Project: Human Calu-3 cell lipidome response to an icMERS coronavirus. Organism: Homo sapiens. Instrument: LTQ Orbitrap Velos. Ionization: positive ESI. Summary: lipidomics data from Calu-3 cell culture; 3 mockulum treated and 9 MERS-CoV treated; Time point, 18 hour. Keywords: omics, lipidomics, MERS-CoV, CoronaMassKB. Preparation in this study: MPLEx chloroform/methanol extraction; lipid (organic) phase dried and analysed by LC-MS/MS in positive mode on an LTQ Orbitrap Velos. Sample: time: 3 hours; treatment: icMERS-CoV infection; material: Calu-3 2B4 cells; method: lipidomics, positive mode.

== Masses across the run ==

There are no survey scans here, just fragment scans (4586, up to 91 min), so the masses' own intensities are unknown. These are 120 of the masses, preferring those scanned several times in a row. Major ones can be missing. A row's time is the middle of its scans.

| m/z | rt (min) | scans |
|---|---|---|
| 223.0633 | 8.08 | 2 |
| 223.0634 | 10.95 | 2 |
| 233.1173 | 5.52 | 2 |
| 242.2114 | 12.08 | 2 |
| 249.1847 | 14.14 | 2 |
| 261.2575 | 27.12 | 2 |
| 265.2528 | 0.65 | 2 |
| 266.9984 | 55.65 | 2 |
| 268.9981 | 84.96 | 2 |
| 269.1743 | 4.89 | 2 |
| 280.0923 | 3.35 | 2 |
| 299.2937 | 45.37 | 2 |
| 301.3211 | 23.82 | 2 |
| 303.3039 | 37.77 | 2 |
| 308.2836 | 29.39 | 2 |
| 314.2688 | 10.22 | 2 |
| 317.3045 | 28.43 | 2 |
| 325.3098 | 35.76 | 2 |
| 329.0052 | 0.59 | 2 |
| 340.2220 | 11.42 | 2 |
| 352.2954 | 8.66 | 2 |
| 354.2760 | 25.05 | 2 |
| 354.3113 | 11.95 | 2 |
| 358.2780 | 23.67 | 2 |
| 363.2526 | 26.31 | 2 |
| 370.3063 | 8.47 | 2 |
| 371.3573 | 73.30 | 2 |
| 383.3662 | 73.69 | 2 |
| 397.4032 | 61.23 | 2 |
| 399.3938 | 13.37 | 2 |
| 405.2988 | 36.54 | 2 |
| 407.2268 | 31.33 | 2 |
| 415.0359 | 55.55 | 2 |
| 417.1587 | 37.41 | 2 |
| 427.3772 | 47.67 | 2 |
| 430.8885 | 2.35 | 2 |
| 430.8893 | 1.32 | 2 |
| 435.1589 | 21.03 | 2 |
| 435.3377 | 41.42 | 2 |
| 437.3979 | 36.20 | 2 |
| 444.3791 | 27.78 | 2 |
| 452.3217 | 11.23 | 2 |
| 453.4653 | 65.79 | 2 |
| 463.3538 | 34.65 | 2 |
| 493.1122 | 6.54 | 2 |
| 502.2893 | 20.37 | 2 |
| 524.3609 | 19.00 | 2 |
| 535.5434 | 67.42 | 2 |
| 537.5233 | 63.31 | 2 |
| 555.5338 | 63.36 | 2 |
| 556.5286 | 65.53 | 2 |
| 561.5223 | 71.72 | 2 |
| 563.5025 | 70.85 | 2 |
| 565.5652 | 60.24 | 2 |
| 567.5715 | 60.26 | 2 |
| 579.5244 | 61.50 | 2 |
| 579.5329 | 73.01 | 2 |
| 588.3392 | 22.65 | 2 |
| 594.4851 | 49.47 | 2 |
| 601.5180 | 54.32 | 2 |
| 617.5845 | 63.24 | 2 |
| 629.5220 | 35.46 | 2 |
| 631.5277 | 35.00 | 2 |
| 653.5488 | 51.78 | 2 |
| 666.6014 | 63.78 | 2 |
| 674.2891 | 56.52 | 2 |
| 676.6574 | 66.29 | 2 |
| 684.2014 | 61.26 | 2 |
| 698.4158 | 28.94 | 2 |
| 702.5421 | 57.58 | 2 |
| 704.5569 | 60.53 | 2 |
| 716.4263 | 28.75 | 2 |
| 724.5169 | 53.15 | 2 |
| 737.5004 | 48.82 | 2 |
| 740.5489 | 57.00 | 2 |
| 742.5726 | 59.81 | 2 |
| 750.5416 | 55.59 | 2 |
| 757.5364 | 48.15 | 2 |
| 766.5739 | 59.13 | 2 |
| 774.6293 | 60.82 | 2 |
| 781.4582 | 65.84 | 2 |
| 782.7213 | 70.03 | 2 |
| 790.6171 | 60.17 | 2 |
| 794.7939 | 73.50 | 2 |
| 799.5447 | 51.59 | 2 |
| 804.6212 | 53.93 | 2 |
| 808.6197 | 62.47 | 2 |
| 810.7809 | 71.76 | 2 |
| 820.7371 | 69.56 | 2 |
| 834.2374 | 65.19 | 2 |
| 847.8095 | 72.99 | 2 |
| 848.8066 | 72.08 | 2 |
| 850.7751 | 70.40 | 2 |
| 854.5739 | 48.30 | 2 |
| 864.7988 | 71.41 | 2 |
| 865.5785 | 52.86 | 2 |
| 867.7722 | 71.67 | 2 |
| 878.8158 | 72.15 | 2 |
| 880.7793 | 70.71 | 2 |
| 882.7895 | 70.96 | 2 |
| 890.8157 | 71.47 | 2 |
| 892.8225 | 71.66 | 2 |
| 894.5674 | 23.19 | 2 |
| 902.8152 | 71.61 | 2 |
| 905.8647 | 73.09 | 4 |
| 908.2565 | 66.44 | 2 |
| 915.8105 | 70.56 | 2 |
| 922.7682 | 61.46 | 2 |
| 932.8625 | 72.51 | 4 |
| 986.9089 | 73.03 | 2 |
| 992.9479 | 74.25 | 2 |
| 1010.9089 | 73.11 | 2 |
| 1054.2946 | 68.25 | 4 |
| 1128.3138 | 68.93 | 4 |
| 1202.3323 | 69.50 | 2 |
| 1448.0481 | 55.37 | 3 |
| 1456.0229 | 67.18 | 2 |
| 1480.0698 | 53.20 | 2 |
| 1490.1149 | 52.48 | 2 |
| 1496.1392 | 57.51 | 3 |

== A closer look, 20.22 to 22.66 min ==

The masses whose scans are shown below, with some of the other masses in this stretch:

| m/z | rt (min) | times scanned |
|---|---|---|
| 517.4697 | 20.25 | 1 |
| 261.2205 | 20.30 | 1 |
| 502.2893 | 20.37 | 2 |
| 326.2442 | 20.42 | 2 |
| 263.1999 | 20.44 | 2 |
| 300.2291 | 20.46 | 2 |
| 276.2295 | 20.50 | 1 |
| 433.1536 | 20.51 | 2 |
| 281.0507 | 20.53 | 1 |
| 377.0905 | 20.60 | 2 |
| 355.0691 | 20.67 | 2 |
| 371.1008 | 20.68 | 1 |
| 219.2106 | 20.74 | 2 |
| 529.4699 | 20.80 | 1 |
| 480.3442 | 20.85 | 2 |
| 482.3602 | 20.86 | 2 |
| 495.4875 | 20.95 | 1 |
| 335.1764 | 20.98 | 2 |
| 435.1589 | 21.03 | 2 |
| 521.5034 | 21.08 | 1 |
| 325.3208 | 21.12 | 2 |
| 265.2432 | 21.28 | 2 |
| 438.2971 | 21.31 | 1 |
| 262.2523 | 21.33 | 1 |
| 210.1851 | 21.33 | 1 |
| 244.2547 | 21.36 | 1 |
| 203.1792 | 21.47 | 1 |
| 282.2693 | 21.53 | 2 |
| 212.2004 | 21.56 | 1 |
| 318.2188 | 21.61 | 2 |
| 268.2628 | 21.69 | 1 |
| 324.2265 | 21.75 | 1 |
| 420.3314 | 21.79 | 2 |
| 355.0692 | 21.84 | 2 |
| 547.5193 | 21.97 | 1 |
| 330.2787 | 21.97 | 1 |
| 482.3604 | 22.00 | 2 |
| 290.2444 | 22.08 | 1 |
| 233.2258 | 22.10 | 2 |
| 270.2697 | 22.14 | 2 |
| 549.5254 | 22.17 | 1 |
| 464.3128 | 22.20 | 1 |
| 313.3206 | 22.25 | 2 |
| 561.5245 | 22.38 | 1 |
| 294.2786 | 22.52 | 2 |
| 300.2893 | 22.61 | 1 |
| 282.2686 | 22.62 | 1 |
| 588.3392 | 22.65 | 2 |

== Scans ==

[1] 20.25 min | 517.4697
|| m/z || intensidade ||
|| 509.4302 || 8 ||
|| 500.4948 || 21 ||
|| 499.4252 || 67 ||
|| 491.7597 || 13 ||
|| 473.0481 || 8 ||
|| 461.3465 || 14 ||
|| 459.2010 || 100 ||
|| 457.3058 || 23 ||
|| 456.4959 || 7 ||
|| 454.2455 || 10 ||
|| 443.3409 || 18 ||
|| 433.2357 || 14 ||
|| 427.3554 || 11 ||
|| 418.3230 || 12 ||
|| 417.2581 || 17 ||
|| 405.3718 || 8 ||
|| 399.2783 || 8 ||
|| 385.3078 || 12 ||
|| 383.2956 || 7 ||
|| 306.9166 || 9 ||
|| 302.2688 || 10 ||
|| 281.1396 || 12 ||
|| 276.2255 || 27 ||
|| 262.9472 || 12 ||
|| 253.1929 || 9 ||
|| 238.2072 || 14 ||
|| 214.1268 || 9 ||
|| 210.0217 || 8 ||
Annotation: Best ion formula, uncertain: C31H62N2NaO2+. This ion alone may not settle the call. Some main peaks are unassigned, so the spectrum may be mixed.

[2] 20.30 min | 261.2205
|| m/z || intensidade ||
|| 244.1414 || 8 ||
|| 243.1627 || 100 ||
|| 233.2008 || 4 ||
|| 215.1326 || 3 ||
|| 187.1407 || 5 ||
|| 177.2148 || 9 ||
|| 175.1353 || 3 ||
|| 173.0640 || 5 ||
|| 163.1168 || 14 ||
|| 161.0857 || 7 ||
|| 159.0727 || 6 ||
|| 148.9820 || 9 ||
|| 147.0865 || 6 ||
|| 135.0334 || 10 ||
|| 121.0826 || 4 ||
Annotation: Ion formula C18H29O+; adduct and structure open. A better scan would help confirm this. Some main peaks are unassigned, so the spectrum may be mixed.

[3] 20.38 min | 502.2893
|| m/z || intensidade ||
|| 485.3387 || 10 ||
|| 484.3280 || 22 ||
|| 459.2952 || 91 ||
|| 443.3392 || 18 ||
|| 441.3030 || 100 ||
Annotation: Ion formula C23H46NNaO7P+; adduct and structure open. A better scan would help confirm this. Some main peaks are unassigned, so the spectrum may be mixed.

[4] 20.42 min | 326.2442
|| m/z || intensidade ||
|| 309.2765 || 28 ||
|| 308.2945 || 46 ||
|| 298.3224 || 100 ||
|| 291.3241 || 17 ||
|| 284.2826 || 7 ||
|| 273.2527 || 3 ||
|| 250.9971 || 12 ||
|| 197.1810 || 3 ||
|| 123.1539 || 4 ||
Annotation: Best ion formula, uncertain: C20H33NNaO+. This ion alone may not settle the call. Some main peaks are unassigned, so the spectrum may be mixed.

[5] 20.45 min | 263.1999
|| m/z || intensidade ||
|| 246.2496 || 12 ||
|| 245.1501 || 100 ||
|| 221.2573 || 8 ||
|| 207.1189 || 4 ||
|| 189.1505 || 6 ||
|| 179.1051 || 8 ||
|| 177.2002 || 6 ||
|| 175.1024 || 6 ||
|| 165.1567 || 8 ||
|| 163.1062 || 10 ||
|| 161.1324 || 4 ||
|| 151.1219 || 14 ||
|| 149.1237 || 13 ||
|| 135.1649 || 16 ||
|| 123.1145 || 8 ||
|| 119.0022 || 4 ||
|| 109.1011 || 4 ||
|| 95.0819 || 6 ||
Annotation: Ion formula C17H27O2+; adduct and structure open. A better scan would help confirm this. Some main peaks are unassigned, so the spectrum may be mixed.

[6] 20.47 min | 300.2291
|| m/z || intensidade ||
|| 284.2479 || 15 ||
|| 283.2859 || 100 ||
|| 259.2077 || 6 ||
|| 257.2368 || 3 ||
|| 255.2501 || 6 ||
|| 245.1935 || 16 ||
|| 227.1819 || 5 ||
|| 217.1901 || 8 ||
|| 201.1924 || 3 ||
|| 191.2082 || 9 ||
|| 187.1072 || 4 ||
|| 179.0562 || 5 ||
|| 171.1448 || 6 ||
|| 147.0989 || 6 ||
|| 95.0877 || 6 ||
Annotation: Ion formula C18H31NNaO+; adduct and structure open. This ion alone may not settle the call. Some main peaks are unassigned, so the spectrum may be mixed.

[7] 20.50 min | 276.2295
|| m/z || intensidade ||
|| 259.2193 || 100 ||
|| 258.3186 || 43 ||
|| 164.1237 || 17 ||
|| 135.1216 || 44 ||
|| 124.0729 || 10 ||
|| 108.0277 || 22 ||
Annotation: Ion formula C16H31NNaO+; adduct and structure open. This ion alone may not settle the call.

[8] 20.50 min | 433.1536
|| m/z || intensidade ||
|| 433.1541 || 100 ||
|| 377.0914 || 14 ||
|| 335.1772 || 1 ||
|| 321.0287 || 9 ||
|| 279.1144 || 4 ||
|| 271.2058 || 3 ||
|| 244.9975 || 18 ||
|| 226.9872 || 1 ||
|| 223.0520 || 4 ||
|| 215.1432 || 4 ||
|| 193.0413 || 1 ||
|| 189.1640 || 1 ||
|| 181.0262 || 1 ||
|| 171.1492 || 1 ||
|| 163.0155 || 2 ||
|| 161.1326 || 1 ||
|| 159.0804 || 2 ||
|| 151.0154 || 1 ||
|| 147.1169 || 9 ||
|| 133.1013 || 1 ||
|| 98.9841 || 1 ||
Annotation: Neutral losses: C4H8 to 377.0914. Small ions: 161.1326 C12H17+, 147.1169 C11H15+. Formula: undetermined. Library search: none.

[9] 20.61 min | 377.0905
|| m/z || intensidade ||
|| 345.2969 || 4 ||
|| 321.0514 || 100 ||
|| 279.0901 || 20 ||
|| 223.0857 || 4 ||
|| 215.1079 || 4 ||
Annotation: Likely calcium adduct ion: CaC17H21O7+. A better scan would help confirm this. Confidence 0.77.

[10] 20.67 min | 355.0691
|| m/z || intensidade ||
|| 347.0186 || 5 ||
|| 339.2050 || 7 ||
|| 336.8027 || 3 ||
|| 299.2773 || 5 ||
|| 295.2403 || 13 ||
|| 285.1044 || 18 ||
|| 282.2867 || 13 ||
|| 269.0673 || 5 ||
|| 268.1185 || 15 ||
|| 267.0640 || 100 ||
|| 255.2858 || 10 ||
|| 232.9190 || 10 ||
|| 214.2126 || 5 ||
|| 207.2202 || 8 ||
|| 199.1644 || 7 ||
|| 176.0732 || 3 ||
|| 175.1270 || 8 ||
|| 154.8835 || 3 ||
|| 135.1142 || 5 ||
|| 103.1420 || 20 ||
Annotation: Likely siloxane background ion. A better scan would help confirm this. Confidence 0.93.

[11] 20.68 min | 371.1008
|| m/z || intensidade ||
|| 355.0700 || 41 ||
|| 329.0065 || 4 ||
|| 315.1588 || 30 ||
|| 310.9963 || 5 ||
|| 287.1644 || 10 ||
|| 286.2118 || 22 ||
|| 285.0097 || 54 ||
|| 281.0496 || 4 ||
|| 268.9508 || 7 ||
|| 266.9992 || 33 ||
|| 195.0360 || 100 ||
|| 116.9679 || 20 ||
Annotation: Likely siloxane background ion. Confidence 0.95.

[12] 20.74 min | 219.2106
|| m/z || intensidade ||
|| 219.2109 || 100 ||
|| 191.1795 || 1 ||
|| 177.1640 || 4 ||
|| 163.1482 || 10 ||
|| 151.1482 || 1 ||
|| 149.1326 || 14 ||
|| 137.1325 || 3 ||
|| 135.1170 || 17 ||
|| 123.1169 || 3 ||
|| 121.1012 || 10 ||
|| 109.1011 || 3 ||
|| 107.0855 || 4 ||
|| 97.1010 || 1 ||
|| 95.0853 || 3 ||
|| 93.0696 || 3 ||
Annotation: Fragment formulas: 149.1326 C11H17+, 135.1170 C10H15+. Ion formula C16H27+; adduct and structure open. Confidence 1.00.

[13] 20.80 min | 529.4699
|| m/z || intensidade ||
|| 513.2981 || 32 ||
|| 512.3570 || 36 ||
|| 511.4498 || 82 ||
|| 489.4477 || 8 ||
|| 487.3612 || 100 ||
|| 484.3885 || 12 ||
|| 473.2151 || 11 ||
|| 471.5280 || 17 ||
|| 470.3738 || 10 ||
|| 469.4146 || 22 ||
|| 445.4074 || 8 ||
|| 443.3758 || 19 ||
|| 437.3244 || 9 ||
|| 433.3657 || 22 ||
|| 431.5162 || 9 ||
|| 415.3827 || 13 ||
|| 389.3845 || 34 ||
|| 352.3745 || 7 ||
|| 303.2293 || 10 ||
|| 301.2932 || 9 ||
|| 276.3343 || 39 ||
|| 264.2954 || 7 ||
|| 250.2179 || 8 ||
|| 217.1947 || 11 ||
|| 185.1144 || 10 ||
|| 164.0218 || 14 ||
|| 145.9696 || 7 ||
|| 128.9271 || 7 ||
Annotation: Best ion formula, uncertain: C32H62N2NaO2+. This ion alone may not settle the call. Some main peaks are unassigned, so the spectrum may be mixed.

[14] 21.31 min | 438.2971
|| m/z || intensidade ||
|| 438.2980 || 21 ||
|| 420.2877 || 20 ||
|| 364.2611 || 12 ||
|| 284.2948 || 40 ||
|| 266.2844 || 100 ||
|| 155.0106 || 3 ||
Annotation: Losses: H2O (water) to 420.2877. LPE O-16:1, C21H44NO6P, [M+H]+ (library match). Double-bond position and branching are not determined. Belongs to ether lysophosphatidylethanolamine.

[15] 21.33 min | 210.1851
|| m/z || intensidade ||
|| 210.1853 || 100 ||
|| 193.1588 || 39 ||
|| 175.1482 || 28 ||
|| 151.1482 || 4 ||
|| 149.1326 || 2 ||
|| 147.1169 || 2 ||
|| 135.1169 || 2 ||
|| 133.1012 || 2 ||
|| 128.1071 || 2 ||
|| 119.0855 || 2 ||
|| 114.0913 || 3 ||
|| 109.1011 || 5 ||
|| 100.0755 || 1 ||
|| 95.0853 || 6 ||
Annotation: Fragment formulas: 193.1588 C13H21O+, 175.1482 C13H19+, 95.0853 C7H11+. Ion formula C13H24NO+; adduct and structure open. Confidence 0.99.

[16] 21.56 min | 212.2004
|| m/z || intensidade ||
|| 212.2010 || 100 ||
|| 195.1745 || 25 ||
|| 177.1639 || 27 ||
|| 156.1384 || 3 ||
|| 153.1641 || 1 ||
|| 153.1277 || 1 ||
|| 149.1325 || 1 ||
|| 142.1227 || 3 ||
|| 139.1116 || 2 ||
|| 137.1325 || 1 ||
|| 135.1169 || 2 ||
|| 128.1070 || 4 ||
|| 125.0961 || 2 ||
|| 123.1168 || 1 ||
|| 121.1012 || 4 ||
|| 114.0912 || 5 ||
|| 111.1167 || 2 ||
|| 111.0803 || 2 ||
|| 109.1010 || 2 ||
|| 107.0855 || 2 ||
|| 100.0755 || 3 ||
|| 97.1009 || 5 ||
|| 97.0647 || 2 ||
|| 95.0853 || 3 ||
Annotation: Peaks explained: 195.1745 C13H23O+, 177.1639 C13H21+, 114.0912 C6H12NO+. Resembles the [M+H]+ spectrum of delta-Tridecalactone (CCCCCCCCC1CCCC(=O)O1, m/z 213.1849); the precursor differs by +HN -O. That gives C13H25NO ([M+H]+). Probably O replaced by NH (such as acid to amide); the site is not known. The link is tentative.

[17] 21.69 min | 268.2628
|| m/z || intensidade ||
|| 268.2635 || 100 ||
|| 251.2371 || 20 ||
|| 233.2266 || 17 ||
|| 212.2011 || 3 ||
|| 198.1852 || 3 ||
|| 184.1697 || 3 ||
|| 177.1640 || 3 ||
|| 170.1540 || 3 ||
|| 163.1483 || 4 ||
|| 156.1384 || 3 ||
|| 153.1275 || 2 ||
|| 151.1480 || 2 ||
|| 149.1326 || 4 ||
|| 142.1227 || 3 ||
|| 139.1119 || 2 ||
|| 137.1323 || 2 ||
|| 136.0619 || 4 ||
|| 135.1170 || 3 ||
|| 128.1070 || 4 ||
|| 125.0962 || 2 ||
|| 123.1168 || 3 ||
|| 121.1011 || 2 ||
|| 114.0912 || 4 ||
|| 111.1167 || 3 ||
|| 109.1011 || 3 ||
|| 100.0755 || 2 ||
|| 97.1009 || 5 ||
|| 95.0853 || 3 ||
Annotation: Fragment formulas: 251.2371 C17H31O+, 233.2266 C17H29+. Ion formula C17H34NO+; adduct and structure open. Confidence 0.98.

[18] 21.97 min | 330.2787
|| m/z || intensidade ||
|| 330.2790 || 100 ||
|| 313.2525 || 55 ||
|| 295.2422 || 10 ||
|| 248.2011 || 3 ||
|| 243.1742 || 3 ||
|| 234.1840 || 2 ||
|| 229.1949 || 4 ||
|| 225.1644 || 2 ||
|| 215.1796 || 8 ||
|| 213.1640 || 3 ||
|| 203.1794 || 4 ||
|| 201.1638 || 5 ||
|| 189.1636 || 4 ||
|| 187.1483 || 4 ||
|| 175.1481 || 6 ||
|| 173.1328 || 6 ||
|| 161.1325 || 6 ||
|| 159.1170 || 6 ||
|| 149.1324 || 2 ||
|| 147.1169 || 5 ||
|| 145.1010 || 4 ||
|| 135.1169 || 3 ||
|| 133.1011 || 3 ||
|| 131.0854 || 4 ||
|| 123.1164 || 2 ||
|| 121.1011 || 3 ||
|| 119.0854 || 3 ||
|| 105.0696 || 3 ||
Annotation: Peaks explained: 313.2525 C22H33O+, 295.2422 C22H31+, 215.1796 C16H23+, 175.1481 C13H19+, 173.1328 C13H17+, 161.1325 C12H17+. Ion formula C22H36NO+; adduct and structure open. Confidence 0.99.

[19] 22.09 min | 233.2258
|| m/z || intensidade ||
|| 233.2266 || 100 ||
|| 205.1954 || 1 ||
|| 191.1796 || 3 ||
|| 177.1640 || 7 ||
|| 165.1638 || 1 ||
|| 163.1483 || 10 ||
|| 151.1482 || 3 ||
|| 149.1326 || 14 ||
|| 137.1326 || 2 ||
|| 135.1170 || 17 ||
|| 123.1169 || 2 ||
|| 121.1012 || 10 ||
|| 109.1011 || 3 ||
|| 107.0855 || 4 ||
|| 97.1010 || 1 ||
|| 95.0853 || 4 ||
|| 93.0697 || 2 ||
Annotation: Assigned product ions: 149.1326 C11H17+, 135.1170 C10H15+, 121.1012 C9H13+. Ion formula C17H29+; adduct and structure open. Confidence 1.00.

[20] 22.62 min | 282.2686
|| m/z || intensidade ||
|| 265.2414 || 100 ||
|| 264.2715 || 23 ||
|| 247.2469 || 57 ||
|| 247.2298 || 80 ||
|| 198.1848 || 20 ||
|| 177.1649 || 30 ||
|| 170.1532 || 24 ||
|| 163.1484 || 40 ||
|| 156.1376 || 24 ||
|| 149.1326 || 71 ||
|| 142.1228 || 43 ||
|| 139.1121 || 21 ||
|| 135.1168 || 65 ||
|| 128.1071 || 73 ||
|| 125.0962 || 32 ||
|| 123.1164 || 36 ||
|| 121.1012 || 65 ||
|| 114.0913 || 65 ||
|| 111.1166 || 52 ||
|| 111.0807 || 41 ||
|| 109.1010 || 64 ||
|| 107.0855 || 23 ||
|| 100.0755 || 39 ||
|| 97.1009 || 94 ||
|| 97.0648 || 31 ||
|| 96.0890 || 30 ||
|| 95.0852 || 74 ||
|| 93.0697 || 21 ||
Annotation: Neutral losses: NH3 to 265.2414. Formula: undetermined. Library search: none.

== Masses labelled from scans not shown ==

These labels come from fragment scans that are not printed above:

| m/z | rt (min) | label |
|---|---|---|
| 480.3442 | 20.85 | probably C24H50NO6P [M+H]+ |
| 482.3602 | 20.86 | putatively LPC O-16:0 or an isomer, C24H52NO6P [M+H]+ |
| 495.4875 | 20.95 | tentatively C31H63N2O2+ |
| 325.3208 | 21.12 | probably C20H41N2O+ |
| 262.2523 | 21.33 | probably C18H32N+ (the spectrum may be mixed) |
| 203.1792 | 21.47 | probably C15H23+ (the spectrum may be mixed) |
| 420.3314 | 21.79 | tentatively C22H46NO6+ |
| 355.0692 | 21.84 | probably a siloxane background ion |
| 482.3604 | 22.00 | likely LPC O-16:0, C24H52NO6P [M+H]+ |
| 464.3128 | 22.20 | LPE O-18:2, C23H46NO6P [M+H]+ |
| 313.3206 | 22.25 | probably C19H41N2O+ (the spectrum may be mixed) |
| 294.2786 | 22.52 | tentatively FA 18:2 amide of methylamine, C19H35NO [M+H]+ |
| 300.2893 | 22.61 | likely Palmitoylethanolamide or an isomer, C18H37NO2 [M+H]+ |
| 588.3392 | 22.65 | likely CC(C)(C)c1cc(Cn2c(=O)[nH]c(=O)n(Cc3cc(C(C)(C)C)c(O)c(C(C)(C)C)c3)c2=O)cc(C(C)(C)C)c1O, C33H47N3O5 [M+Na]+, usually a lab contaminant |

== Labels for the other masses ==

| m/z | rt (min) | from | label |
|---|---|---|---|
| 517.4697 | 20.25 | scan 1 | tentatively C31H62N2NaO2+ (the spectrum may be mixed) |
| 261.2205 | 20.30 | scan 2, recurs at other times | probably C18H29O+ (the spectrum may be mixed) (perhaps background, or a peak's tail) |
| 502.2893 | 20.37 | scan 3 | probably C23H46NNaO7P+ (the spectrum may be mixed) |
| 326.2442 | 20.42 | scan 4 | tentatively C20H33NNaO+ (the spectrum may be mixed) |
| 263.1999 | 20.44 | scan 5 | probably C17H27O2+ (the spectrum may be mixed) |
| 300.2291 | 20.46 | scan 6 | probably C18H31NNaO+ (the spectrum may be mixed) |
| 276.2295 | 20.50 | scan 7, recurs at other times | probably C16H31NNaO+ (perhaps background, or a peak's tail) |
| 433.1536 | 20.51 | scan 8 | not assigned |
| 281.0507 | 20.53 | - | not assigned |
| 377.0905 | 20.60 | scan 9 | probably a calcium adduct ion |
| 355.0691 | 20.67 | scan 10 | probably a siloxane background ion |
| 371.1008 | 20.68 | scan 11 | probably a siloxane background ion |
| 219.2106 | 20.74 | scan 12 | C16H27+ |
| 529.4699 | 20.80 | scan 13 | tentatively C32H62N2NaO2+ (the spectrum may be mixed) |
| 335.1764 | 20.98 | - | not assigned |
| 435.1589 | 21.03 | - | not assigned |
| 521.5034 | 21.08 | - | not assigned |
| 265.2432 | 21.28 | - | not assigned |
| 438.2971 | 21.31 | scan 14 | putatively LPE O-16:1, C21H44NO6P [M+H]+ |
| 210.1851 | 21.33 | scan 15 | C13H24NO+ |
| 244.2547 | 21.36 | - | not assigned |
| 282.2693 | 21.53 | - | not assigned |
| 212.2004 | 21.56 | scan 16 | probably C13H25NO [M+H]+ |
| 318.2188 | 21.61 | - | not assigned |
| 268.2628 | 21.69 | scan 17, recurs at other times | C17H34NO+ (perhaps background, or a peak's tail) |
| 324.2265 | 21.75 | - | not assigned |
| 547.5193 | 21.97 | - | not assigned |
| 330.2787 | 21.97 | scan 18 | C22H36NO+ |
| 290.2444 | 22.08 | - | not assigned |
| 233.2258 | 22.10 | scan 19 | C17H29+ |
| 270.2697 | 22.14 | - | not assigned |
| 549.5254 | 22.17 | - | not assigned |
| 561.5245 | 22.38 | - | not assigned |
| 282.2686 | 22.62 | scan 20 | not assigned |